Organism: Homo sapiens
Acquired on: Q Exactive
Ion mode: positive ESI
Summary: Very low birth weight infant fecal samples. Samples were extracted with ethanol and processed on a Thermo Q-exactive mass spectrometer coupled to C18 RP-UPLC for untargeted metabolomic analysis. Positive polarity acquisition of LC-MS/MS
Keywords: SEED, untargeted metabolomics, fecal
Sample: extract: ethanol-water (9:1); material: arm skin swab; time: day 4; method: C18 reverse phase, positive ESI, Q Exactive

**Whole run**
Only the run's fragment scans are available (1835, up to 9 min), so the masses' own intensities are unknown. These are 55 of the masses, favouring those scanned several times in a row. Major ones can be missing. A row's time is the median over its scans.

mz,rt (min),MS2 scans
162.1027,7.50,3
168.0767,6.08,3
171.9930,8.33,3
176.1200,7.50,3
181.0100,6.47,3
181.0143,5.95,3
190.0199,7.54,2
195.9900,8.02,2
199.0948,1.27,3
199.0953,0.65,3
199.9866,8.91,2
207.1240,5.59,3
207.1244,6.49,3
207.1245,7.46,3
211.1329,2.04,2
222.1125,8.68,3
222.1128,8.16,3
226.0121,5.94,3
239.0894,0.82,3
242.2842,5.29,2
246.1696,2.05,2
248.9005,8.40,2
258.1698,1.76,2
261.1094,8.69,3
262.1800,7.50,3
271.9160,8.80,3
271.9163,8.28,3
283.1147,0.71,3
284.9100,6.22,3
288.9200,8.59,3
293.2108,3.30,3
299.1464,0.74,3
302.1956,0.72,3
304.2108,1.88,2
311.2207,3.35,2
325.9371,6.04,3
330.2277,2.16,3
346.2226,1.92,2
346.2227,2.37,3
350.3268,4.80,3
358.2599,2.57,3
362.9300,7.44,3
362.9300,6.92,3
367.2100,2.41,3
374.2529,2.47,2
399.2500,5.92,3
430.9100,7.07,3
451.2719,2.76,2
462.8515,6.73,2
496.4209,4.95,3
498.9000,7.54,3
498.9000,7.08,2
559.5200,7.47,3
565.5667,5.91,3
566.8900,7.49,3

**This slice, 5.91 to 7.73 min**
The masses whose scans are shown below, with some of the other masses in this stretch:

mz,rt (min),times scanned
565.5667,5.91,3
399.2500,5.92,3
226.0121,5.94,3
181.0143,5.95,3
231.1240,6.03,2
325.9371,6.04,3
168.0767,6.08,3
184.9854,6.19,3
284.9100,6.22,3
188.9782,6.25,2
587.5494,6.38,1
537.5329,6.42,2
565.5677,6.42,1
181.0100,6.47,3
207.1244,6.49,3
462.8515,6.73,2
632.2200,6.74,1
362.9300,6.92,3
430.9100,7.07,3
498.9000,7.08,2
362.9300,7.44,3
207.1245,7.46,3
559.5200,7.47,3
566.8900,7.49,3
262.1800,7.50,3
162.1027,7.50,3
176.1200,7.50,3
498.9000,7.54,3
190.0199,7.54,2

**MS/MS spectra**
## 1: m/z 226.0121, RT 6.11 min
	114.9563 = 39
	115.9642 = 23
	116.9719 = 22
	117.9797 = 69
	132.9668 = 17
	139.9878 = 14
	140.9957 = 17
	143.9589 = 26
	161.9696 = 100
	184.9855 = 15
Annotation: Reads as inorganic or metal-containing ion. Estimated probability 0.80.

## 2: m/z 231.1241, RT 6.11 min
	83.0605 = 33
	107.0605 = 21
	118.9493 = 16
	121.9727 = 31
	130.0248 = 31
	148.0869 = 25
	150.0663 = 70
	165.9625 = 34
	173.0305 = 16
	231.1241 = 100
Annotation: The ion is C12H15N4O+. A better scan would help confirm this.

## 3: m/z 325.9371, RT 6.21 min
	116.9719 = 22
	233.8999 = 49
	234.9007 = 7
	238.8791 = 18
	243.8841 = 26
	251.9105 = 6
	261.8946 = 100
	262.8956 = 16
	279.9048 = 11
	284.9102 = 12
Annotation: Reads as inorganic or metal-containing ion. Estimated probability 0.80.

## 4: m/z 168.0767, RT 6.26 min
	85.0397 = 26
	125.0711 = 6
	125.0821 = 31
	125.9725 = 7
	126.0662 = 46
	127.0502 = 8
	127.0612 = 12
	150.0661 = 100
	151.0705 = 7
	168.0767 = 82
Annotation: Likely formula C7H9N3O2 ([M+H]+, ion C7H10N3O2+). Estimated probability 0.86.
Fragment ions:
168.0767 C7H10N3O2+ (precursor)
150.0661 C7H8N3O+ (loss of H2O)
127.0502 C5H7N2O2+ (loss of C2H3N)
126.0662 C5H8N3O+ (loss of C2H2O)
125.0711 C6H9N2O+ (loss of HNCO)
85.0397 C3H5N2O+ (loss of C4H5NO)

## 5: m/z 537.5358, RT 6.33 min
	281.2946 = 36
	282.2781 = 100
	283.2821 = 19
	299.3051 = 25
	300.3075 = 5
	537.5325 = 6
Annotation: [M+H]+ of C34H68N2O2; a weak lead is N-[2-(hexadecanoylamino)ethyl]hexadecanamide, CCCCCCCCCCCCCCCC(=O)NCCNC(=O)CCCCCCCCCCCCCCC or something close to it. Estimated probability 0.68.
Fragment ions:
537.5325 C34H69N2O2+ (precursor)
299.3051 C18H39N2O+
282.2781 C18H36NO+
281.2946 C18H37N2+

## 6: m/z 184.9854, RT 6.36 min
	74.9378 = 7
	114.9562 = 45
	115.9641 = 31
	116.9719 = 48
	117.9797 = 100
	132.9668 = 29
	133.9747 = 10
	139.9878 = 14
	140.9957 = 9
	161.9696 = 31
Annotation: Reads as inorganic or metal-containing ion. Estimated probability 0.80.

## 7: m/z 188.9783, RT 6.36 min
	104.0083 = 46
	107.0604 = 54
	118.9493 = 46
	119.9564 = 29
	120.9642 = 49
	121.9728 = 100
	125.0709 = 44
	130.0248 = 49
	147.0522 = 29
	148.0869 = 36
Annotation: Reads as inorganic or metal-containing ion. A better scan would help confirm this. Estimated probability 0.78.

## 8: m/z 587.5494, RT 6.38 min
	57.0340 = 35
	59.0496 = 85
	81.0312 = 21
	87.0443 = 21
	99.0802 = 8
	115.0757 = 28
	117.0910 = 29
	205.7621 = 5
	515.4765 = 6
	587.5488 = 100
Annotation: [M+Na]+ of C36H72N2O2; probably N-[2-(hexadecanoylamino)ethyl]octadecanamide, CCCCCCCCCCCCCCCCCC(=O)NCCNC(=O)CCCCCCCCCCCCCCC or a near isomer. Another ion of the same compound would help confirm this. Estimated probability 0.73.
Fragment ions:
587.5488 C36H72N2NaO2+ (precursor)
117.0910 C6H13O2+
115.0757 C6H11O2+
99.0802 C6H11O+
87.0443 C4H7O2+
81.0312 C3H6NaO+
59.0496 C3H7O+
57.0340 C3H5O+

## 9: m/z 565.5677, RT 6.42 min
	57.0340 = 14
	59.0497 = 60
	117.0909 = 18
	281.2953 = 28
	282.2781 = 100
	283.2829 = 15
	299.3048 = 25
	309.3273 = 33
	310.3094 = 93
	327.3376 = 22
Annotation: Appears at about the same time as scan 8, and together they fit one molecule, C36H72N2O2, as [M+Na]+ there and [M+H]+ here. [M+H]+ of C36H72N2O2; probably N-[2-(hexadecanoylamino)ethyl]octadecanamide, CCCCCCCCCCCCCCCCCC(=O)NCCNC(=O)CCCCCCCCCCCCCCC or a near isomer. Estimated probability 0.78.
Fragment ions:
327.3376 C20H43N2O+
310.3094 C20H40NO+
309.3273 C20H41N2+
299.3048 C18H39N2O+
282.2781 C18H36NO+
281.2953 C18H37N2+
117.0909 C6H13O2+
59.0497 C3H7O+
57.0340 C3H5O+

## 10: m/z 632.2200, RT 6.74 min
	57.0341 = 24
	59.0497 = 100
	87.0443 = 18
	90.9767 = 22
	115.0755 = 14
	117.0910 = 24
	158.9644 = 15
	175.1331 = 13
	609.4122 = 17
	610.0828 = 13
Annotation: Small ions: 117.0910 C6H13O2+, 115.0755 C6H11O2+, 87.0443 C4H7O2+, 59.0497 C3H7O+, 57.0341 C3H5O+.

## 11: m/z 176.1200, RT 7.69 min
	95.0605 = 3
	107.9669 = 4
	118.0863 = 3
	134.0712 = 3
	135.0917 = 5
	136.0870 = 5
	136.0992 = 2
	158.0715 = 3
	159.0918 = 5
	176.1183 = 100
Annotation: The ion is C10H14N3+. Estimated probability 0.91.
Fragment ions:
176.1183 C10H14N3+ (precursor)
159.0918 C10H11N2+ (loss of NH3)
136.0992 C8H12N2+•
136.0870 C7H10N3+ (loss of C3H4)
135.0917 C8H11N2+ (loss of C2H3N)
134.0712 C7H8N3+ (loss of C3H6)
95.0605 C5H7N2+ (loss of C5H7N)

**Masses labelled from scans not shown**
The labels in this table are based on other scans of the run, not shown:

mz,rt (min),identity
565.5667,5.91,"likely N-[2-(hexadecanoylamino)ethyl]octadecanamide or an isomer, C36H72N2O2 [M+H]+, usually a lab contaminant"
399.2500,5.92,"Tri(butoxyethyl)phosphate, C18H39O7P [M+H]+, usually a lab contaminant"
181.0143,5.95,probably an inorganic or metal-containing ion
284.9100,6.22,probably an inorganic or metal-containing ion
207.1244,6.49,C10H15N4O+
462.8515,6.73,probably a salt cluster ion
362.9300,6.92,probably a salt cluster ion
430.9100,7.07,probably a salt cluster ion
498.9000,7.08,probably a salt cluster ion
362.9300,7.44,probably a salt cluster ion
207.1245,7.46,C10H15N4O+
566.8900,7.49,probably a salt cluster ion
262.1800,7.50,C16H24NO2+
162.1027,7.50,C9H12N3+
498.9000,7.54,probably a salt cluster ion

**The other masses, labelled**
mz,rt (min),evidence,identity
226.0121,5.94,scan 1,probably an inorganic or metal-containing ion
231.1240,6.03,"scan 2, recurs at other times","probably C12H15N4O+ (perhaps background, or a peak's tail)"
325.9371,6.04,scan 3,probably an inorganic or metal-containing ion
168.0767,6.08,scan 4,probably C7H9N3O2 [M+H]+
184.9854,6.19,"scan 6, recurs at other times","probably an inorganic or metal-containing ion (perhaps background, or a peak's tail)"
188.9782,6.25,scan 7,probably an inorganic or metal-containing ion
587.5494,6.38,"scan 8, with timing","probably [M+Na]+ of the molecule that gives 565.5677 (likely N-[2-(hexadecanoylamino)ethyl]octadecanamide or an isomer), usually a lab contaminant"
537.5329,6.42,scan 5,"tentatively N-[2-(hexadecanoylamino)ethyl]hexadecanamide or an isomer, C34H68N2O2 [M+H]+, usually a lab contaminant"
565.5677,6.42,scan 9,"likely N-[2-(hexadecanoylamino)ethyl]octadecanamide or an isomer, C36H72N2O2 [M+H]+, usually a lab contaminant"
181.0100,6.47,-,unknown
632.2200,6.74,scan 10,unknown
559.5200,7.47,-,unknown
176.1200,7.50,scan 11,C10H14N3+
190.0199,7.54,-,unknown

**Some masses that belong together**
- At 6.42 min, 2 masses probably come from one molecule, likely N-[2-(hexadecanoylamino)ethyl]octadecanamide or an isomer (C36H72N2O2), usually a lab contaminant: 565.5677 [M+H]+ and 587.5494 [M+Na]+.